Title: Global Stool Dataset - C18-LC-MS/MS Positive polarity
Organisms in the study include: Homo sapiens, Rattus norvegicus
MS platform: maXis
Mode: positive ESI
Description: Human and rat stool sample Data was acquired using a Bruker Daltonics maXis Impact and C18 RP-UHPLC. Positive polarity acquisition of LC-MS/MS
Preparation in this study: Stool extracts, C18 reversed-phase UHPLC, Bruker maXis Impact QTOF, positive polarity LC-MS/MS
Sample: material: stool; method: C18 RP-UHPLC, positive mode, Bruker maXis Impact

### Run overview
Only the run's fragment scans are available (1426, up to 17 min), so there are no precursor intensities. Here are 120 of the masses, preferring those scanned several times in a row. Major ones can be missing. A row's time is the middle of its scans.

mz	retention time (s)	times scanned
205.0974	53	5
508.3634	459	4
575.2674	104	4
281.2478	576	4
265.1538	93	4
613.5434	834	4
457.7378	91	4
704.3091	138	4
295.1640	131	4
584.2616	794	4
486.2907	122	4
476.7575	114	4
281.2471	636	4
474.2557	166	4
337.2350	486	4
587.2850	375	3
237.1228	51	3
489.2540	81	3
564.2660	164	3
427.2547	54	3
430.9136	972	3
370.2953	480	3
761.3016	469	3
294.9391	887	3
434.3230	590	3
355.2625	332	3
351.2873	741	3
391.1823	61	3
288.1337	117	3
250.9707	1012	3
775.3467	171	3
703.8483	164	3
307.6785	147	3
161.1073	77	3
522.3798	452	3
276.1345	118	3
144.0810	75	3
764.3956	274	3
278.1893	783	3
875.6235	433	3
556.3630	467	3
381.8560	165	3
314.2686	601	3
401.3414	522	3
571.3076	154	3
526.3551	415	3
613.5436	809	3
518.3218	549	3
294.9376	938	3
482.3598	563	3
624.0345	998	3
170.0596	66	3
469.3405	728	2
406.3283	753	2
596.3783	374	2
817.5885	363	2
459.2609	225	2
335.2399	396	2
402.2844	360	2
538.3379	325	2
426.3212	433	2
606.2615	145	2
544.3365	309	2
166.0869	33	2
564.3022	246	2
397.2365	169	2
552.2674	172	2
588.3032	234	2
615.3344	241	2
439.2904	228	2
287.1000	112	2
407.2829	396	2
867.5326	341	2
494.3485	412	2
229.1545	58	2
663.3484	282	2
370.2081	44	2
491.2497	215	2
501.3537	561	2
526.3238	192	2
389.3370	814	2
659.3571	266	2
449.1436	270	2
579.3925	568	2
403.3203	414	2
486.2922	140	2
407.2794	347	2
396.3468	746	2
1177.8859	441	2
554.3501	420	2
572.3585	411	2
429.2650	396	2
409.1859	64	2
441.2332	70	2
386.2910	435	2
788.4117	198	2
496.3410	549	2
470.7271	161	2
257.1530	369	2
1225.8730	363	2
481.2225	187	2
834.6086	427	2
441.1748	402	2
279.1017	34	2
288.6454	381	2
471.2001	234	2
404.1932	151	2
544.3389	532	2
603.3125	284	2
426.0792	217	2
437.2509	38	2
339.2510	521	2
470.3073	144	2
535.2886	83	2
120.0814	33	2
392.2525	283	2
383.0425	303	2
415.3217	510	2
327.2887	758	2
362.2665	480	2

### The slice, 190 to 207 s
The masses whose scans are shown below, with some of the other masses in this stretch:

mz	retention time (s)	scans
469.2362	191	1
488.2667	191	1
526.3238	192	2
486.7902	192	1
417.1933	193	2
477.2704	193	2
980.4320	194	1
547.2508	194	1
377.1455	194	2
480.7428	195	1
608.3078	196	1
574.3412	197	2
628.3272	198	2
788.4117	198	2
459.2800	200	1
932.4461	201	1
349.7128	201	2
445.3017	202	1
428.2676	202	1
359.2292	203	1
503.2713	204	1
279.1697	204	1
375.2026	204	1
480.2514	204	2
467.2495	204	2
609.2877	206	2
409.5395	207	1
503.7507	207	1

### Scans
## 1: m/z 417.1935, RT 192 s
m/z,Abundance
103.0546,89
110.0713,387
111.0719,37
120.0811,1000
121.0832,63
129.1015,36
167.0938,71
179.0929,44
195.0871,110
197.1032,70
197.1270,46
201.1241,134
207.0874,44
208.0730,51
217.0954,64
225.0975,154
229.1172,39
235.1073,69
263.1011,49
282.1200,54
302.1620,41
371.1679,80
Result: By mass alone: 120.0811 C8H10N+, 103.0546 C8H7+.

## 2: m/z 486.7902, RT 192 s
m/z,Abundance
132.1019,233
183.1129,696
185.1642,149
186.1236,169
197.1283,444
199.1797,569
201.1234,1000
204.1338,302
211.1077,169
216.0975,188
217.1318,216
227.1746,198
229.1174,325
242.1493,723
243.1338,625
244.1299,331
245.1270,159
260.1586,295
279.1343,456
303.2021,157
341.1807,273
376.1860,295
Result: No annotation.

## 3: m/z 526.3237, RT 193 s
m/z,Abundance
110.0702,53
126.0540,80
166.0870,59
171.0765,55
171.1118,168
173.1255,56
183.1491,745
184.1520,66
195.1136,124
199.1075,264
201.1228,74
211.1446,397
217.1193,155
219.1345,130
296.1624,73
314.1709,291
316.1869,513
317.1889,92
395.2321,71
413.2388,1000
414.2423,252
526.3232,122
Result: Assigned product ions: 413.2388 C19H33N4O6+, 316.1869 C14H26N3O5+, 183.1491 C10H19N2O+. Ion C25H44N5O7+, likely [M+H]+ of C25H43N5O7; structure open. Confidence 0.95. Class: Polypeptides.
Candidates for C25H43N5O7 [M+H]+, with the chance of each:
- CC(C)CC(N)C(=O)N1CCCC1C(=O)N1CCCC1C(=O)NC(C(=O)NC(C(=O)O)C(C)C)C(C)O (in silico) 6%
- CCC(C)C(N)C(=O)N1CCCC1C(=O)N1CCCC1C(=O)NC(C(=O)NC(C(=O)O)C(C)C)C(C)O (in silico) 5%
- something else 89%

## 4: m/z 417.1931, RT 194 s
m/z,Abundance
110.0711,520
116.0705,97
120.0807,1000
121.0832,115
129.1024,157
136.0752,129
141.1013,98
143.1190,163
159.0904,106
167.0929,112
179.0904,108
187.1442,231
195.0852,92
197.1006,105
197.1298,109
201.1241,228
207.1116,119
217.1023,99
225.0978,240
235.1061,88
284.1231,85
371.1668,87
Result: By mass alone: 120.0807 C8H10N+, 116.0705 C5H10NO2+.

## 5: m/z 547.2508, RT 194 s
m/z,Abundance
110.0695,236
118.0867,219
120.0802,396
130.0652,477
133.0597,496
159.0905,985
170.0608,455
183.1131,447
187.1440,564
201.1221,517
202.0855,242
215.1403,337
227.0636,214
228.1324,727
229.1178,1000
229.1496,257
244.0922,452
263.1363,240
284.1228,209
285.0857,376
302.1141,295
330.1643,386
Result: Ion formula probably C25H35N6O8+. Confidence 0.54.

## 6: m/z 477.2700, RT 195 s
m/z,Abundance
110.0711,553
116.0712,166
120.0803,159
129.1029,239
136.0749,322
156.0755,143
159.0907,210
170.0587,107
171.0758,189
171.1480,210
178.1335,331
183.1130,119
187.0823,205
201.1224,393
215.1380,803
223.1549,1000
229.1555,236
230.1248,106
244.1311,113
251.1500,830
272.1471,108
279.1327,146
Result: Ion C24H37N4O6+, likely [M+H]+ of C24H36N4O6; structure open. This scan alone may not settle the call. Confidence 0.93.
Candidates for C24H36N4O6 [M+H]+, with the chance of each:
- CC(C)C(N)C(=O)NC(C(=O)NC(Cc1ccc(O)cc1)C(=O)N1CCCC1C(=O)O)C(C)C (in silico) 19%
- something else 81%

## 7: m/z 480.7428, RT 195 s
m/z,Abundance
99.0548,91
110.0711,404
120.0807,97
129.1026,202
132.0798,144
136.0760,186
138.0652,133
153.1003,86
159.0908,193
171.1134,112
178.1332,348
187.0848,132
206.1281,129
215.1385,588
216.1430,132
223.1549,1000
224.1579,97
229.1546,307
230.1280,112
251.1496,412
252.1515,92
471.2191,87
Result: By mass alone: 159.0908 C10H11N2+, 136.0760 C8H10NO+, 129.1026 C6H13N2O+, 120.0807 C8H10N+, 99.0548 C4H7N2O+.

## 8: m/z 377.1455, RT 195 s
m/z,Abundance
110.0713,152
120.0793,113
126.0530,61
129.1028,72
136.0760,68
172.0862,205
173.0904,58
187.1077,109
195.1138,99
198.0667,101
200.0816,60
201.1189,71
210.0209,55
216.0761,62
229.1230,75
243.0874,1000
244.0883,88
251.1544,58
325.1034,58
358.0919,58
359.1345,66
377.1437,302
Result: [M+H]+ of C17H20N4O6; best candidate, uncertain: Riboflavin, Cc1cc2nc3c(=O)[nH]c(=O)nc-3n(CC(O)C(O)C(O)CO)c2cc1C. Confidence 0.65. Class: Pteridines and derivatives.
Candidates for C17H20N4O6 [M+H]+, with the chance of each:
- Riboflavin, Cc1cc2nc3c(=O)[nH]c(=O)nc-3n(CC(O)C(O)C(O)CO)c2cc1C 65%
- Cc1cc2nc(-c3nnco3)c(=O)n(CC(O)C(O)C(O)CO)c2cc1C 9%
- Cc1cc2nc3[nH]c(=O)n(CC(O)C(O)C(O)CO)c(=O)c3nc2cc1C 6%
- Cc1cccc2c1nc1c(=O)n(C)c(=O)nc-1n2CC(O)C(O)C(O)CO 5%
- something else 15%

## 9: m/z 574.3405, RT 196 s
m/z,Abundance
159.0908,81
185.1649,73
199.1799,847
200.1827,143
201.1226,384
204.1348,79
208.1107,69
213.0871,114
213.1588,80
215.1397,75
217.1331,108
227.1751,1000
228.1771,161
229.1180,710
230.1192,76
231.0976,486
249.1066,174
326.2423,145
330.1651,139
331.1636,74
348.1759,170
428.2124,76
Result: Fragments: 229.1180 C10H17N2O4+, 227.1751 C12H23N2O2+, 199.1799 C11H23N2O+. Ion C26H48N5O9+, likely [M+H]+ of C26H47N5O9; structure open. Confidence 0.95. Class: Polypeptides.

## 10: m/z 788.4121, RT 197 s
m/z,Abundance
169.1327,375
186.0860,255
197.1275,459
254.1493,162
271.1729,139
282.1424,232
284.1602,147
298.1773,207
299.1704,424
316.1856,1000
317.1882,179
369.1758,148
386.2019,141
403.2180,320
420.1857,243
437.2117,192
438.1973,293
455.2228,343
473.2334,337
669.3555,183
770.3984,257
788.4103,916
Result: Neutral losses: H2O to 770.3984. Ion formula probably C33H58N9O13+. Confidence 0.68.

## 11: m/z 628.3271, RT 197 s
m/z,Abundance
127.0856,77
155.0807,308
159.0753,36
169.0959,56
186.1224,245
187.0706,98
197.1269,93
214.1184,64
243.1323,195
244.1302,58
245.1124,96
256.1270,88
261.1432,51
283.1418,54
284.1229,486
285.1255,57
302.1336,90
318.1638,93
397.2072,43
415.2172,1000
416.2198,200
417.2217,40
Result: Ion C27H46N7O10+, likely [M+H]+ of C27H45N7O10; structure open. Confidence 0.97.
Candidates for C27H45N7O10 [M+H]+, with the chance of each:
- CCC(C)C(NC(=O)C(CCC(=O)O)NC(=O)CNC(=O)C1CCCN1C(=O)C(NC(=O)C(N)CC(N)=O)C(C)C)C(=O)O (in silico) 8%
- CC(C)CC(NC(=O)C(CCC(=O)O)NC(=O)CNC(=O)C1CCCN1C(=O)C(NC(=O)C(N)CC(N)=O)C(C)C)C(=O)O (in silico) 3%
- something else 89%

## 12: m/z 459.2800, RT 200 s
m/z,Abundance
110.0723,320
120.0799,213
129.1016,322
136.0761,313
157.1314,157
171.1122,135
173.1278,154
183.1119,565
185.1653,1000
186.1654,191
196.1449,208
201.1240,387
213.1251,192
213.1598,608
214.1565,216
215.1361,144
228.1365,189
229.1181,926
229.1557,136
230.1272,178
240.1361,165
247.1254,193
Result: By mass alone: 136.0761 C8H10NO+.

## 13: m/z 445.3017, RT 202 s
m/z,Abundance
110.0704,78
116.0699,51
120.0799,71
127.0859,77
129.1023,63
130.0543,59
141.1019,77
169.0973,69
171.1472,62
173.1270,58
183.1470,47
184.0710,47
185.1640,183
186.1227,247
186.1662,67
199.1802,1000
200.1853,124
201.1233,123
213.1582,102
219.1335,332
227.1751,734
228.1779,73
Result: Fragment formulas: 227.1751 C12H23N2O2+, 219.1335 C9H19N2O4+, 199.1802 C11H23N2O+. Ion C21H41N4O6+, likely [M+H]+ of C21H40N4O6; structure open. Confidence 0.95.

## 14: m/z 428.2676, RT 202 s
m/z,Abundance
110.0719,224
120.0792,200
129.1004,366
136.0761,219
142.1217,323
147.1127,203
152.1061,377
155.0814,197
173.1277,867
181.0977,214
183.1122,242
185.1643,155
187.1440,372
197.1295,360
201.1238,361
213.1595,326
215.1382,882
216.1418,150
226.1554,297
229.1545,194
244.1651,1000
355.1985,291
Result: By mass alone: 136.0761 C8H10NO+.

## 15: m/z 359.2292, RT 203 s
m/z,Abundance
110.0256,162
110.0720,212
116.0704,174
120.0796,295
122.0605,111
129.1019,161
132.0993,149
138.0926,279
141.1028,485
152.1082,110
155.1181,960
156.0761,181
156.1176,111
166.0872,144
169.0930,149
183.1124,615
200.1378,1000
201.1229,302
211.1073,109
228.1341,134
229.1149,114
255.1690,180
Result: Tentatively Asn-Ile-Leu, CCC(C)C(NC(=O)C(N)CC(N)=O)C(=O)NC(CC(C)C)C(=O)O or a related isomer (C16H30N4O5, [M+H]+). Confidence 0.51. Class: Polypeptides.

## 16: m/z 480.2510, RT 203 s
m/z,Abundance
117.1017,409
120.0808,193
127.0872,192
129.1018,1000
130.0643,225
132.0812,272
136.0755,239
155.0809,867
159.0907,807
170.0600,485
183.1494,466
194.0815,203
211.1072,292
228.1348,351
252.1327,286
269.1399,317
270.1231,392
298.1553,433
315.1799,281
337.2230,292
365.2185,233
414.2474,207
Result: By mass alone: 132.0812 C9H10N+, 130.0643 C9H8N+, 127.0872 C6H11N2O+, 120.0808 C8H10N+, 117.1017 C5H13N2O+.

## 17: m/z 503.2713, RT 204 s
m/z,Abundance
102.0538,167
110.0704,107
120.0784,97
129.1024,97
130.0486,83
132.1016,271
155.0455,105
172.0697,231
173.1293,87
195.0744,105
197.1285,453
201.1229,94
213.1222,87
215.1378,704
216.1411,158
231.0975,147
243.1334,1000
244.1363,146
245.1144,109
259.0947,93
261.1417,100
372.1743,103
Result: Peaks explained: 243.1334 C11H19N2O4+, 215.1378 C10H19N2O3+, 197.1285 C10H17N2O2+, 132.1016 C6H14NO2+. Ion formula probably C22H39N4O9+. Confidence 0.69.
Candidates for C22H38N4O9 [M+H]+, with the chance of each:
- CC(C)CC(N)C(=O)NC(CCC(=O)O)C(=O)NC(CCC(=O)O)C(=O)NC(CC(C)C)C(=O)O 15%
- something else 85%

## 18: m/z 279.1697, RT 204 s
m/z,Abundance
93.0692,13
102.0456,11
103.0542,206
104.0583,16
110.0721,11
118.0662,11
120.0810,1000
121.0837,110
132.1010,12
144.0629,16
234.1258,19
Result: Tentatively 2-[[(2S)-2-amino-3-phenylpropanoyl]amino]hexanoic acid, CCCCC(NC(=O)C(N)Cc1ccccc1)C(=O)O or a related isomer (C15H22N2O3, [M+H]+). Confidence 0.52. Class: Carboxylic acids and derivatives.

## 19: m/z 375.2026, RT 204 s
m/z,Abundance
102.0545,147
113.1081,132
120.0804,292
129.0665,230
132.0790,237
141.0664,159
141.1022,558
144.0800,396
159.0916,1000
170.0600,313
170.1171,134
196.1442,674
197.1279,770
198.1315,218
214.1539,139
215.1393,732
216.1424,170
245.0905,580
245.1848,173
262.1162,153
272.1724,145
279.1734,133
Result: Ion C19H27N4O4+, likely [M+H]+ of C19H26N4O4; structure open. Confidence 0.84.
Candidates for C19H26N4O4 [M+H]+, with the chance of each:
- CC(C)CC(NC(=O)C(N)Cc1c[nH]c2ccccc12)C(=O)NCC(=O)O 23%
- CCC(C)C(NC(=O)C(N)Cc1c[nH]c2ccccc12)C(=O)NCC(=O)O 6%
- CC(C)CC(N)C(=O)NC(Cc1c[nH]c2ccccc12)C(=O)NCC(=O)O 4%
- something else 67%

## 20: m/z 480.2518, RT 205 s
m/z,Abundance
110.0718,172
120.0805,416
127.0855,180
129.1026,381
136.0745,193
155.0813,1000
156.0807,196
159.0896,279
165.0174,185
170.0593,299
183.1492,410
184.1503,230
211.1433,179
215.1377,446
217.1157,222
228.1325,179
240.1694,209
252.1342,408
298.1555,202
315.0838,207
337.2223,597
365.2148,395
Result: By mass alone: 156.0807 C11H10N+, 129.1026 C6H13N2O+, 120.0805 C8H10N+.

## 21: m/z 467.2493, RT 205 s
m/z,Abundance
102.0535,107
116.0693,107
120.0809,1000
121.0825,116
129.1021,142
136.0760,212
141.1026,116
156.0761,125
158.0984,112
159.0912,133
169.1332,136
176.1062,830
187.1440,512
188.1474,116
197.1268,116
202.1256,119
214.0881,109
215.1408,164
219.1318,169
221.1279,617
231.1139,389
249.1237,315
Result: Fragment formulas: 249.1237 C13H17N2O3+, 231.1139 C13H15N2O2+, 221.1279 C12H17N2O2+, 187.1440 C9H19N2O2+, 176.1062 C11H14NO+, 120.0809 C8H10N+. Ion C22H35N4O7+, likely [M+H]+ of C22H34N4O7; structure open. Confidence 0.92. Class: Polypeptides.
Candidates for C22H34N4O7 [M+H]+, with the chance of each:
- CC(C)CC(NC(=O)C(NC(=O)C(N)Cc1ccccc1)C(C)O)C(=O)NC(CO)C(=O)O (in silico) 16%
- CCC(C)C(NC(=O)C(NC(=O)C(N)Cc1ccccc1)C(C)O)C(=O)NC(CO)C(=O)O (in silico) 7%
- something else 77%

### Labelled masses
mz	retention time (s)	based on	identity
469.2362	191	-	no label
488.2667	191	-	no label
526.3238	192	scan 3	probably C25H43N5O7 [M+H]+
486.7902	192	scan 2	no label
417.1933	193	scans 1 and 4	no label
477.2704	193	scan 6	probably C24H36N4O6 [M+H]+
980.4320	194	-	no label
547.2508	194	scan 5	tentatively C25H35N6O8+
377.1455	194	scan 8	tentatively Riboflavin, C17H20N4O6 [M+H]+
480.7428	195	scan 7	no label
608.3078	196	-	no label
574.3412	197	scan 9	probably C26H47N5O9 [M+H]+
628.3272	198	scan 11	probably C27H45N7O10 [M+H]+
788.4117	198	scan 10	tentatively C33H58N9O13+
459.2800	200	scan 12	no label
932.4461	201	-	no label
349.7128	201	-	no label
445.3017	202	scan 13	probably C21H40N4O6 [M+H]+
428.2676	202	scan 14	no label
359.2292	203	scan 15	tentatively Asn-Ile-Leu or an isomer, C16H30N4O5 [M+H]+
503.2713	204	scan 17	tentatively C22H39N4O9+
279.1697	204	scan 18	tentatively 2-[[(2S)-2-amino-3-phenylpropanoyl]amino]hexanoic acid or an isomer, C15H22N2O3 [M+H]+
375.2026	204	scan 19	probably C19H26N4O4 [M+H]+
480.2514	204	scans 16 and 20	no label
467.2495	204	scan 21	probably C22H34N4O7 [M+H]+
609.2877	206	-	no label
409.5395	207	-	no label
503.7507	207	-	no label